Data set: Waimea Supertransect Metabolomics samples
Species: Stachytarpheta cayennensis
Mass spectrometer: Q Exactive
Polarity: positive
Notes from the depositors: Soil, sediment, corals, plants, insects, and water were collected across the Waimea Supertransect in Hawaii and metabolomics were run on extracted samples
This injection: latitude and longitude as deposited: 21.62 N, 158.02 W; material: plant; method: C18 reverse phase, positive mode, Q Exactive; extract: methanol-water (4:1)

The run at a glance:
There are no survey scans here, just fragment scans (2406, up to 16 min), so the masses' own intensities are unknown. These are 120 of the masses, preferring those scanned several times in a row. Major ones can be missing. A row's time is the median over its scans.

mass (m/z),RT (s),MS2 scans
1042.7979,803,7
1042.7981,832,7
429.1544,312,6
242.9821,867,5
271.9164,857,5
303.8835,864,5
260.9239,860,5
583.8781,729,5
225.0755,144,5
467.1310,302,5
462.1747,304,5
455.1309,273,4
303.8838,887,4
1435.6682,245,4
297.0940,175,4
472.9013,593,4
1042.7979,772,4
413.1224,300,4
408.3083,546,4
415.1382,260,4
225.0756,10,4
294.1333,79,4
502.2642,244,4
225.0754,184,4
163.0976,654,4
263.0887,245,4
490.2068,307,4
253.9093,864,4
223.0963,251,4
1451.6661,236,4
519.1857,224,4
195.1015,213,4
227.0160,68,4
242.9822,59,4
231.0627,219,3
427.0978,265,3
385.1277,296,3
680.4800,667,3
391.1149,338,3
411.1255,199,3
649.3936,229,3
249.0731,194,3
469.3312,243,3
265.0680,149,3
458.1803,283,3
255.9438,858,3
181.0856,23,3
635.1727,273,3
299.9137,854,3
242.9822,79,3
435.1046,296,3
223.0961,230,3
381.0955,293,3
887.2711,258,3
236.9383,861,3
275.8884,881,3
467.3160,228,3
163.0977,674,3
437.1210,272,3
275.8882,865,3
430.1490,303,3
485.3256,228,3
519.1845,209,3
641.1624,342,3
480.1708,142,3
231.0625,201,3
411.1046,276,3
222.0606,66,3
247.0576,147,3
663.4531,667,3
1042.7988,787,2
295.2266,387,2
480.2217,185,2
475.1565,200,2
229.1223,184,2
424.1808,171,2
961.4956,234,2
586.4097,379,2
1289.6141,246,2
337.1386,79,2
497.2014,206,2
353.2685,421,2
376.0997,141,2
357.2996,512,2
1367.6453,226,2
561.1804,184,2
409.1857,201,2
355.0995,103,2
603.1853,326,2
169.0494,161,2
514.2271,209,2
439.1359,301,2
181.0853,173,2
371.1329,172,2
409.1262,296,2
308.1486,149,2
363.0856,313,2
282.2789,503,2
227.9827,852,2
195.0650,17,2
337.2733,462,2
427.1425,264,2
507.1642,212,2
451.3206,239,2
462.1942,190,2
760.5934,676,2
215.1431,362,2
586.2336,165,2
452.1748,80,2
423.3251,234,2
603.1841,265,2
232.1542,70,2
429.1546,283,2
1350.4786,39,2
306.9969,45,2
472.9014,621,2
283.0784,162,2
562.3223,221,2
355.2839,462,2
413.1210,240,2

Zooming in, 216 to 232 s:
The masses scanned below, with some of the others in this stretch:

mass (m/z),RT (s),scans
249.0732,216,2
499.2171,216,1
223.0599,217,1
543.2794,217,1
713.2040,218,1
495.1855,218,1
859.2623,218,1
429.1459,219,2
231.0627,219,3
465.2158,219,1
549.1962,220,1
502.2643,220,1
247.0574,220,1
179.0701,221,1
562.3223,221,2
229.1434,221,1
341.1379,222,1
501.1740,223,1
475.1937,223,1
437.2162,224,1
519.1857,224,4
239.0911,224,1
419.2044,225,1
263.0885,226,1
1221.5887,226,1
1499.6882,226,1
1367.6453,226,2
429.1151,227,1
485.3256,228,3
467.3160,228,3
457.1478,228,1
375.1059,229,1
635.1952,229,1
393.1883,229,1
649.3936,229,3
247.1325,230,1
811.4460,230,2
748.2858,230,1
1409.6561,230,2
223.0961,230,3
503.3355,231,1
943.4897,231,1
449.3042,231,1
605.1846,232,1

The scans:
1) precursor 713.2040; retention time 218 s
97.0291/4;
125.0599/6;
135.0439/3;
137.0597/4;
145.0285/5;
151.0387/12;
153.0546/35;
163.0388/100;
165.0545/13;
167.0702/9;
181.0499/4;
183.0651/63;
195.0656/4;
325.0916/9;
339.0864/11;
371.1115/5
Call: Fragments with one fitting formula: 153.0546 C8H9O3+, 151.0387 C8H7O3+, 125.0599 C7H9O2+. Ranked ion formulas (unconfirmed): C33H38NaO16+, score 0.42. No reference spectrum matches.

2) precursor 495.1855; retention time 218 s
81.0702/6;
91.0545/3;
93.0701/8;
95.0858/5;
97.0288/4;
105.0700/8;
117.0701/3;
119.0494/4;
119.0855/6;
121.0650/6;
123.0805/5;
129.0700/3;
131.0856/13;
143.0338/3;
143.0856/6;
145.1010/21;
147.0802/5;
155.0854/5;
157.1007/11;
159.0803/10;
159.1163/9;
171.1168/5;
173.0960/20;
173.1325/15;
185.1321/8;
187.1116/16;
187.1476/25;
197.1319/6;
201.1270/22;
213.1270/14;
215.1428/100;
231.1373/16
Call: Fragments with one fitting formula: 173.1325 C13H17+, 147.0802 C10H11O+, 145.1010 C11H13+, 143.0856 C11H11+, 131.0856 C10H11+, 121.0650 C8H9O+, 119.0855 C9H11+, 105.0700 C8H9+, 95.0858 C7H11+, 93.0701 C7H9+, 81.0702 C6H9+. No formula scored well. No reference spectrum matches.

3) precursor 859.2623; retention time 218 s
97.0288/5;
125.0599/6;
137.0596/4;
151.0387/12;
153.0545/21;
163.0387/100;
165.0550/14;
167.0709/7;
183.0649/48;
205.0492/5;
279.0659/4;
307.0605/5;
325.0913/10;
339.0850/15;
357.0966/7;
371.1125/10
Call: Fragments with one fitting formula: 167.0709 C9H11O3+, 153.0545 C8H9O3+, 151.0387 C8H7O3+, 125.0599 C7H9O2+. No formula scored well. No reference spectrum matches.

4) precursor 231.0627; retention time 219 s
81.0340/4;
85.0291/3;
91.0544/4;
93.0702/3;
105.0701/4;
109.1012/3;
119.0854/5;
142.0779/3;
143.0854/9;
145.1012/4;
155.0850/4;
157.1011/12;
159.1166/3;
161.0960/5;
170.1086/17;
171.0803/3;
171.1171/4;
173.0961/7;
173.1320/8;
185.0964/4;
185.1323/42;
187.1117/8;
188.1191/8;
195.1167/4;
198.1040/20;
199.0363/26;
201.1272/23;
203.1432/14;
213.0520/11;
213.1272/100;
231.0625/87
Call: C11H12NaO4+; most likely C11H12O4 as [M+Na]+. No structure assigned. Some main peaks are unassigned, so the spectrum may be mixed.

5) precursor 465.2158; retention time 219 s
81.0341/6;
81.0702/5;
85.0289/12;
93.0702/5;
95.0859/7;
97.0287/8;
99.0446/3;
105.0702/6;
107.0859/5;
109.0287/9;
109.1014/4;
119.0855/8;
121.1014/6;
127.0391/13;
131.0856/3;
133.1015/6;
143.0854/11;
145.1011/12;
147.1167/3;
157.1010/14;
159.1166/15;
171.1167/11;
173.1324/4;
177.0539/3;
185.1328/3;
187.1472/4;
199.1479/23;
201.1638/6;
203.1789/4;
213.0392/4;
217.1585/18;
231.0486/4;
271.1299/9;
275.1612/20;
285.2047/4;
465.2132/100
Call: Fragments with one fitting formula: 173.1324 C13H17+, 171.1167 C13H15+, 159.1166 C12H15+, 157.1010 C12H13+, 147.1167 C11H15+, 145.1011 C11H13+, 143.0854 C11H11+, 133.1015 C10H13+, 131.0856 C10H11+, 127.0391 C6H7O3+, 121.1014 C9H13+, 119.0855 C9H11+, 109.1014 C8H13+, 109.0287 C6H5O2+, 107.0859 C8H11+, 105.0702 C8H9+, 99.0446 C5H7O2+, 97.0287 C5H5O2+, 95.0859 C7H11+, 93.0702 C7H9+, 85.0289 C4H5O2+, 81.0702 C6H9+, 81.0341 C5H5O+. Ranked ion formulas (unconfirmed): C22H33N4O5S+, score 0.24. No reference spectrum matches.

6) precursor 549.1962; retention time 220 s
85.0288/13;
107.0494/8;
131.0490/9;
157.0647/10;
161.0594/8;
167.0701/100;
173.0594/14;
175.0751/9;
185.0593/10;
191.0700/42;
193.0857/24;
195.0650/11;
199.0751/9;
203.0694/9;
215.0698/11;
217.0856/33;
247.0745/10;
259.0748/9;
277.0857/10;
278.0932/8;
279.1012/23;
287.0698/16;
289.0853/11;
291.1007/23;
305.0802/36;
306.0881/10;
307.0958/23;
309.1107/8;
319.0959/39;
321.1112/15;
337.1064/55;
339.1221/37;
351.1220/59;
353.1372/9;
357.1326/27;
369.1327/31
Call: [M+H]+ of C27H32O12; a weak lead is COc1cc(C2Oc3c(OC)cc(C=CC=O)cc3C2COC2OC(CO)C(O)C(O)C2O)cc(OC)c1O or something close to it. Likely class: 2-arylbenzofuran flavonoids.
Peak formulas, by exact mass:
  85.0288: C4H5O2+
  107.0494: C7H7O+
  131.0490: C9H7O+
  157.0647: C11H9O+
  161.0594: C10H9O2+
  167.0701: C9H11O3+
  173.0594: C11H9O2+
  175.0751: C11H11O2+
  185.0593: C12H9O2+
  191.0700: C11H11O3+
  193.0857: C11H13O3+
  195.0650: C10H11O4+
  199.0751: C13H11O2+
  215.0698: C13H11O3+
  217.0856: C13H13O3+
  259.0748: C18H11O2+
  277.0857: C18H13O3+
  279.1012: C18H15O3+
  287.0698: C19H11O3+
  289.0853: C19H13O3+
  307.0958: C19H15O4+
  337.1064: C20H17O5+
  339.1221: C20H19O5+
  351.1220: C21H19O5+
  357.1326: C20H21O6+
  369.1327: C21H21O6+
Structure candidates for C27H32O12 [M+H]+, most likely first:
  COc1cc(C2Oc3c(OC)cc(C=CC=O)cc3C2COC2OC(CO)C(O)C(O)C2O)cc(OC)c1O (0.29)
  something else (0.71)

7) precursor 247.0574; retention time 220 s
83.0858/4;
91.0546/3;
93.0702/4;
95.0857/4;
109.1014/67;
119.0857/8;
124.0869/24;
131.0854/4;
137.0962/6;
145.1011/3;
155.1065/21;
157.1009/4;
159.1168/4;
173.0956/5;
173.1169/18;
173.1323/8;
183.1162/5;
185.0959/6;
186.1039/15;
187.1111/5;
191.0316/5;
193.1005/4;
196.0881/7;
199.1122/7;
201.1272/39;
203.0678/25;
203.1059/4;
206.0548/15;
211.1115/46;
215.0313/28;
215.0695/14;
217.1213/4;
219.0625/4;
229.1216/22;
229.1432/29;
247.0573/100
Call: Ion formula probably C11H12NaO5+. This scan alone may not settle the call. Some main peaks are unassigned, so the spectrum may be mixed.

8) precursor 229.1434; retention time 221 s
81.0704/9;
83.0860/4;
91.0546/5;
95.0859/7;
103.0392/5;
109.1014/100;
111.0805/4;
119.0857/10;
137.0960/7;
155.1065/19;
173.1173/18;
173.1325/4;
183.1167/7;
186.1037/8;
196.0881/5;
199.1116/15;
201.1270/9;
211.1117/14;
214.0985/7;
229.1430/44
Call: C12H21O4+; most likely C12H20O4 as [M+H]+. No structure assigned.
Peak formulas, by exact mass:
  81.0704: C6H9+
  91.0546: C7H7+
  95.0859: C7H11+
  103.0392: C4H7O3+
  109.1014: C8H13+
  111.0805: C7H11O+
  119.0857: C9H11+
  137.0960: C9H13O+ (C3H8O3 lost)
  155.1065: C9H15O2+ (C3H6O2 lost)
  173.1173: C9H17O3+ (C3H4O lost)
  229.1430: precursor

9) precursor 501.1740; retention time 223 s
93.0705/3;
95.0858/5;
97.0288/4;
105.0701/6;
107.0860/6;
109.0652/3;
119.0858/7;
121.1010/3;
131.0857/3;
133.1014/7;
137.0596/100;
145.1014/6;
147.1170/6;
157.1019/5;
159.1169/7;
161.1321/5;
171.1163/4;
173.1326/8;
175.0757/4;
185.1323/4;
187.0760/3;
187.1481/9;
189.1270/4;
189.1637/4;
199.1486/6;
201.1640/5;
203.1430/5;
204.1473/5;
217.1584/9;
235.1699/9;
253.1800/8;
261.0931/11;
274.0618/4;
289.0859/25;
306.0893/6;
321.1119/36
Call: Ion formula probably C26H29O10+. This ion alone may not settle the call.
Peak formulas, by exact mass:
  95.0858: C7H11+
  97.0288: C5H5O2+
  105.0701: C8H9+
  107.0860: C8H11+
  119.0858: C9H11+
  133.1014: C10H13+
  137.0596: C8H9O2+
  145.1014: C11H13+
  147.1170: C11H15+
  157.1019: C12H13+
  159.1169: C12H15+
  161.1321: C12H17+
  173.1326: C13H17+
  185.1323: C14H17+
  187.1481: C14H19+
  189.1270: C13H17O+
  199.1486: C15H19+
  201.1640: C15H21+
  203.1430: C14H19O+
  217.1584: C15H21O+
  235.1699: C15H23O2+
  289.0859: C19H13O3+
  321.1119: C20H17O4+

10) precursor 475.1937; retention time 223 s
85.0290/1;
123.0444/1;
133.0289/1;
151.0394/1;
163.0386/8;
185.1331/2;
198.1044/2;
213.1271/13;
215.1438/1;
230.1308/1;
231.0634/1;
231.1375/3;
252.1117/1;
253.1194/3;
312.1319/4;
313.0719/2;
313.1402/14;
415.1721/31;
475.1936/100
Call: C23H32NaO9+; most likely C23H32O9 as [M+Na]+. No structure assigned.
Peak formulas, by exact mass:
  123.0444: C7H7O2+
  133.0289: C8H5O2+
  151.0394: C8H7O3+
  163.0386: C9H7O3+
  185.1331: C14H17+
  213.1271: C15H17O+
  215.1438: C15H19O+
  231.0634: C11H12NaO4+
  231.1375: C15H19O2+
  253.1194: C15H18NaO2+
  415.1721: C21H28NaO7+ (C2H4O2 lost)
  475.1936: precursor

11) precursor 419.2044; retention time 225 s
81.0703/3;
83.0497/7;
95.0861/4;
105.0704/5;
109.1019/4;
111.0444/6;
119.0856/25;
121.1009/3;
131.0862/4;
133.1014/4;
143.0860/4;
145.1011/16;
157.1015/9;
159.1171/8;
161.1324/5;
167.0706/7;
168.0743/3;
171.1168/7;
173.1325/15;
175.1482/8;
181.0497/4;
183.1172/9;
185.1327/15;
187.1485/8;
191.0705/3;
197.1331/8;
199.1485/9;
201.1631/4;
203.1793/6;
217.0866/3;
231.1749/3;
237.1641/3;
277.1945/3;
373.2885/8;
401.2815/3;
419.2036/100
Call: Fragments with one fitting formula: 173.1325 C13H17+, 171.1168 C13H15+, 167.0706 C9H11O3+, 161.1324 C12H17+, 159.1171 C12H15+, 157.1015 C12H13+, 145.1011 C11H13+, 143.0860 C11H11+, 133.1014 C10H13+, 121.1009 C9H13+, 119.0856 C9H11+, 111.0444 C6H7O2+, 105.0704 C8H9+, 95.0861 C7H11+, 81.0703 C6H9+. No formula scored well. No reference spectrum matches.

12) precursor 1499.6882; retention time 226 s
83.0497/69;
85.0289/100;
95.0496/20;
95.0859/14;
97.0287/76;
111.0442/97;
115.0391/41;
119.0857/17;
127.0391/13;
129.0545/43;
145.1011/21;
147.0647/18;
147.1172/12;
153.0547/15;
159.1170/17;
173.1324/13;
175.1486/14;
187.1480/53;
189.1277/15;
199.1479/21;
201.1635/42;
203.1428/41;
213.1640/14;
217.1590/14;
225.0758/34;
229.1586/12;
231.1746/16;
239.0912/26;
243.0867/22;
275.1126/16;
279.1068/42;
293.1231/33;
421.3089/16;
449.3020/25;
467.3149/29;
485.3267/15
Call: Fragments with one fitting formula: 173.1324 C13H17+, 159.1170 C12H15+, 153.0547 C8H9O3+, 147.1172 C11H15+, 145.1011 C11H13+, 129.0545 C6H9O3+, 127.0391 C6H7O3+, 119.0857 C9H11+, 115.0391 C5H7O3+, 111.0442 C6H7O2+, 97.0287 C5H5O2+, 95.0859 C7H11+, 95.0496 C6H7O+, 85.0289 C4H5O2+, 83.0497 C5H7O+. No formula scored well. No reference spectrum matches.

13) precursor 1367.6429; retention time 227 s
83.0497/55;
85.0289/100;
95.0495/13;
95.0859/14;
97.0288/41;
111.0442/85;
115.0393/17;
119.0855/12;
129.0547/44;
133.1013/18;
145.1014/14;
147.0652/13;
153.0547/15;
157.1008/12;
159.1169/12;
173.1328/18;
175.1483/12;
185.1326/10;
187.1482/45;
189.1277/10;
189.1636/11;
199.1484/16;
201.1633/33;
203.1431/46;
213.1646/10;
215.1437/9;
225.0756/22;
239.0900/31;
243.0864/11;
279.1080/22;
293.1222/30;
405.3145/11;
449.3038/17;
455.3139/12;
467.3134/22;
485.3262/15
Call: Ion formula probably C64H103O31+.
Peak formulas, by exact mass:
  83.0497: C5H7O+
  85.0289: C4H5O2+
  95.0495: C6H7O+
  95.0859: C7H11+
  97.0288: C5H5O2+
  111.0442: C6H7O2+
  115.0393: C5H7O3+
  119.0855: C9H11+
  129.0547: C6H9O3+
  133.1013: C10H13+
  145.1014: C11H13+
  147.0652: C6H11O4+
  153.0547: C8H9O3+
  157.1008: C12H13+
  159.1169: C12H15+
  173.1328: C13H17+
  175.1483: C13H19+
  185.1326: C14H17+
  187.1482: C14H19+
  189.1277: C13H17O+
  189.1636: C14H21+
  199.1484: C15H19+
  201.1633: C15H21+
  203.1431: C14H19O+
  213.1646: C16H21+
  215.1437: C15H19O+
  225.0756: C11H13O5+
  243.0864: C11H15O6+
  279.1080: C11H19O8+
  405.3145: C29H41O+
  485.3262: C30H45O5+

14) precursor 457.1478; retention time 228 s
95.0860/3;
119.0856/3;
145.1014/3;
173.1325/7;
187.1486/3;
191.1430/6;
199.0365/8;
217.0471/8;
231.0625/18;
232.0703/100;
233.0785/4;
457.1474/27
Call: C22H26NaO9+; most likely C22H26O9 as [M+Na]+. No structure assigned. This scan alone may not settle the call.
Peak formulas, by exact mass:
  173.1325: C13H17+
  191.1430: C13H19O+
  199.0365: C10H8NaO3+
  217.0471: C10H10NaO4+
  231.0625: C11H12NaO4+
  232.0703: C11H13NaO4+•
  233.0785: C11H14NaO4+
  457.1474: precursor
Structure candidates for C22H26O9 [M+Na]+, most likely first:
  COc1cc(C(=O)C(CO)Oc2c(OC)cc(C=CCO)cc2OC)cc(OC)c1O (in silico) (0.09)
  COc1cc(C(O)C(CO)Oc2c(OC)cc(C=CCO)cc2OC)cc2c1OCO2 (in silico) (0.04)
  something else (0.87)

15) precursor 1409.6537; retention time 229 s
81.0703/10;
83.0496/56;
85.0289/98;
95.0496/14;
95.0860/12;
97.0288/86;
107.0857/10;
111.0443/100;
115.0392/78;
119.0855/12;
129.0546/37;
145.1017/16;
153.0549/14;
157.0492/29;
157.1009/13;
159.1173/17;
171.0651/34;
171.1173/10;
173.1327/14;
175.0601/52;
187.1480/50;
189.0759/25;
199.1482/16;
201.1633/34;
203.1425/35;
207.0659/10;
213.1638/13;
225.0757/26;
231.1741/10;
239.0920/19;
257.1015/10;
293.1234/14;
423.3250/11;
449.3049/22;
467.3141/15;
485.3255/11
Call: Fragments with one fitting formula: 173.1327 C13H17+, 171.1173 C13H15+, 171.0651 C8H11O4+, 159.1173 C12H15+, 157.1009 C12H13+, 153.0549 C8H9O3+, 145.1017 C11H13+, 129.0546 C6H9O3+, 119.0855 C9H11+, 115.0392 C5H7O3+, 111.0443 C6H7O2+, 107.0857 C8H11+, 97.0288 C5H5O2+, 95.0860 C7H11+, 95.0496 C6H7O+, 85.0289 C4H5O2+, 83.0496 C5H7O+, 81.0703 C6H9+. No formula scored well. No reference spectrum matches.

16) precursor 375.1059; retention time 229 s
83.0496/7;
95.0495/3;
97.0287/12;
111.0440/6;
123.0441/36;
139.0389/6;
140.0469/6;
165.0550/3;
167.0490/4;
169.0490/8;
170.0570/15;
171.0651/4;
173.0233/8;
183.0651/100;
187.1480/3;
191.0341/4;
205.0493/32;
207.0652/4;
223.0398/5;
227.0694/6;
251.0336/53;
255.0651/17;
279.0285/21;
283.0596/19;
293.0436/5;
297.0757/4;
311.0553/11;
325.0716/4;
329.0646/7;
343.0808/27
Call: C19H19O8+; most likely C19H18O8 as [M+H]+. No structure assigned.
Peak formulas, by exact mass:
  83.0496: C5H7O+
  97.0287: C5H5O2+
  111.0440: C6H7O2+
  123.0441: C7H7O2+
  139.0389: C7H7O3+
  169.0490: C8H9O4+
  170.0570: C8H10O4+•
  171.0651: C8H11O4+
  183.0651: C9H11O4+
  205.0493: C11H9O4+
  207.0652: C11H11O4+
  255.0651: C15H11O4+
  283.0596: C16H11O5+ (C3H8O3 lost)
  311.0553: C17H11O6+
  343.0808: C18H15O7+ (CH4O lost)

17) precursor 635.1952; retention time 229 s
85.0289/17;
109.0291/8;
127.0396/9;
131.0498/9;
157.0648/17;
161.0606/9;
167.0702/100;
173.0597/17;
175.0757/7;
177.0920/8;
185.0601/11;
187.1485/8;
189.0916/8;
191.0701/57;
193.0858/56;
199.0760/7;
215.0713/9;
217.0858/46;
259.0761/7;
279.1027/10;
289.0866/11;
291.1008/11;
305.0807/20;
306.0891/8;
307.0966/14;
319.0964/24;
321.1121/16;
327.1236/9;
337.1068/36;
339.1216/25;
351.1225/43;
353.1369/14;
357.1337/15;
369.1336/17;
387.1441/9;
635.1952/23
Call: Ion formula probably C30H35O15+.
Peak formulas, by exact mass:
  85.0289: C4H5O2+
  109.0291: C6H5O2+
  127.0396: C6H7O3+
  131.0498: C9H7O+
  157.0648: C11H9O+
  161.0606: C10H9O2+
  167.0702: C9H11O3+
  173.0597: C11H9O2+
  175.0757: C11H11O2+
  177.0920: C11H13O2+
  185.0601: C12H9O2+
  187.1485: C14H19+
  189.0916: C12H13O2+
  191.0701: C11H11O3+
  193.0858: C11H13O3+
  199.0760: C13H11O2+
  215.0713: C13H11O3+
  217.0858: C13H13O3+
  259.0761: C18H11O2+
  279.1027: C18H15O3+
  289.0866: C19H13O3+
  291.1008: C19H15O3+
  305.0807: C19H13O4+
  307.0966: C19H15O4+
  319.0964: C20H15O4+
  321.1121: C20H17O4+
  327.1236: C19H19O5+
  337.1068: C20H17O5+
  351.1225: C21H19O5+
  357.1337: C20H21O6+
  369.1336: C21H21O6+
  387.1441: C21H23O7+
  635.1952: precursor
Structure candidates for C30H34O15 [M+H]+, most likely first:
  COc1cc(C2Oc3c(OC)cc(C=CC=O)cc3C2COC2OC(COC(=O)CC(=O)O)C(O)C(O)C2O)cc(OC)c1O (in silico) (0.13)
  something else (0.87)

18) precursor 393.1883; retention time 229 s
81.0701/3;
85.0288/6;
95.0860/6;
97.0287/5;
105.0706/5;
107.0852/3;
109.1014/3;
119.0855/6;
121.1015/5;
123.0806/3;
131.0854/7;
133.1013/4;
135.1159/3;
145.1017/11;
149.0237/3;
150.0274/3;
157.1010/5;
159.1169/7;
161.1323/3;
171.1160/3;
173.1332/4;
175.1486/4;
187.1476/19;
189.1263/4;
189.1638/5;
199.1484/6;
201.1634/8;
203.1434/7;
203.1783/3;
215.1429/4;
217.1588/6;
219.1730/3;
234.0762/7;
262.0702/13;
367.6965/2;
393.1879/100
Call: Ion formula probably C19H30NaO7+. This ion alone may not settle the call.
Peak formulas, by exact mass:
  81.0701: C6H9+
  85.0288: C4H5O2+
  95.0860: C7H11+
  97.0287: C5H5O2+
  105.0706: C8H9+
  107.0852: C8H11+
  109.1014: C8H13+
  119.0855: C9H11+
  121.1015: C9H13+
  123.0806: C8H11O+
  131.0854: C10H11+
  133.1013: C10H13+
  145.1017: C11H13+
  149.0237: C8H5O3+
  157.1010: C12H13+
  159.1169: C12H15+
  161.1323: C12H17+
  171.1160: C13H15+
  173.1332: C13H17+
  175.1486: C13H19+
  187.1476: C14H19+
  189.1638: C14H21+
  199.1484: C15H19+
  201.1634: C15H21+
  203.1434: C14H19O+
  215.1429: C15H19O+
  217.1588: C15H21O+
  219.1730: C13H24NaO+
  393.1879: precursor

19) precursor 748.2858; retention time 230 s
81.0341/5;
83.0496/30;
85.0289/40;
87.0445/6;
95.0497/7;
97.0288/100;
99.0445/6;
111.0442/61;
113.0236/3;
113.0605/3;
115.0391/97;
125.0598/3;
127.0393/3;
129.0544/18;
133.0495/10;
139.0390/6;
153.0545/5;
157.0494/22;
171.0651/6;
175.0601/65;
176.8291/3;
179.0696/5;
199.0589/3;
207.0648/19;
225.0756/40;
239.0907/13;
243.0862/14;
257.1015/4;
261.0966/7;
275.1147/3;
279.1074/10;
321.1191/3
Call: Fragments with one fitting formula: 157.0494 C7H9O4+, 153.0545 C8H9O3+, 139.0390 C7H7O3+, 133.0495 C5H9O4+, 129.0544 C6H9O3+, 115.0391 C5H7O3+, 111.0442 C6H7O2+, 99.0445 C5H7O2+, 97.0288 C5H5O2+, 95.0497 C6H7O+, 87.0445 C4H7O2+, 85.0289 C4H5O2+, 83.0496 C5H7O+. No formula scored well. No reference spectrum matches.

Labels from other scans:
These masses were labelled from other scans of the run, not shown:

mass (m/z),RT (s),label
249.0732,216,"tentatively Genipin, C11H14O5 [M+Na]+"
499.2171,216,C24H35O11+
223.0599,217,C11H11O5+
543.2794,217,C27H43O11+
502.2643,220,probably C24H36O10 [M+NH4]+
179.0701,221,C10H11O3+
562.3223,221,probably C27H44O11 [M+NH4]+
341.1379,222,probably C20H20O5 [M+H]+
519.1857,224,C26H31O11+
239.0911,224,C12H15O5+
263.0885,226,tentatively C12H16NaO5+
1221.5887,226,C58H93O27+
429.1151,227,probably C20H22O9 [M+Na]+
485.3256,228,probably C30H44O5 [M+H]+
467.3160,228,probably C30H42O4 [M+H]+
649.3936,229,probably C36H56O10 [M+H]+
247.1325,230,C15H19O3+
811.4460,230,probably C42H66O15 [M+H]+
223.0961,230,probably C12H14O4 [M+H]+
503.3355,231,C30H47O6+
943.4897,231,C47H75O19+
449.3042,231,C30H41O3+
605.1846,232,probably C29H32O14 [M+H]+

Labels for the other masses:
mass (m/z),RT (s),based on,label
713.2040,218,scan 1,unlabelled
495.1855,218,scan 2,unlabelled
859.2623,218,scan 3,unlabelled
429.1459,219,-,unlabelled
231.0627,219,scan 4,probably C11H12O4 [M+Na]+ (the spectrum may be mixed)
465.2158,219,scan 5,unlabelled
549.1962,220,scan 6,"tentatively COc1cc(C2Oc3c(OC)cc(C=CC=O)cc3C2COC2OC(CO)C(O)C(O)C2O)cc(OC)c1O or an isomer, C27H32O12 [M+H]+"
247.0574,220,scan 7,tentatively C11H12NaO5+ (the spectrum may be mixed)
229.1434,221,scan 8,probably C12H20O4 [M+H]+
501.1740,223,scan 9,tentatively C26H29O10+
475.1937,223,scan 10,probably C23H32O9 [M+Na]+
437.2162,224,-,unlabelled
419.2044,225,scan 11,unlabelled
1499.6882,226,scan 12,unlabelled
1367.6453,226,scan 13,tentatively C64H103O31+
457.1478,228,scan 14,probably C22H26O9 [M+Na]+
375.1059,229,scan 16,probably C19H18O8 [M+H]+
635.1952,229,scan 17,tentatively C30H35O15+
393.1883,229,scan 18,tentatively C19H30NaO7+
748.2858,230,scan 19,unlabelled
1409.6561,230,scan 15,unlabelled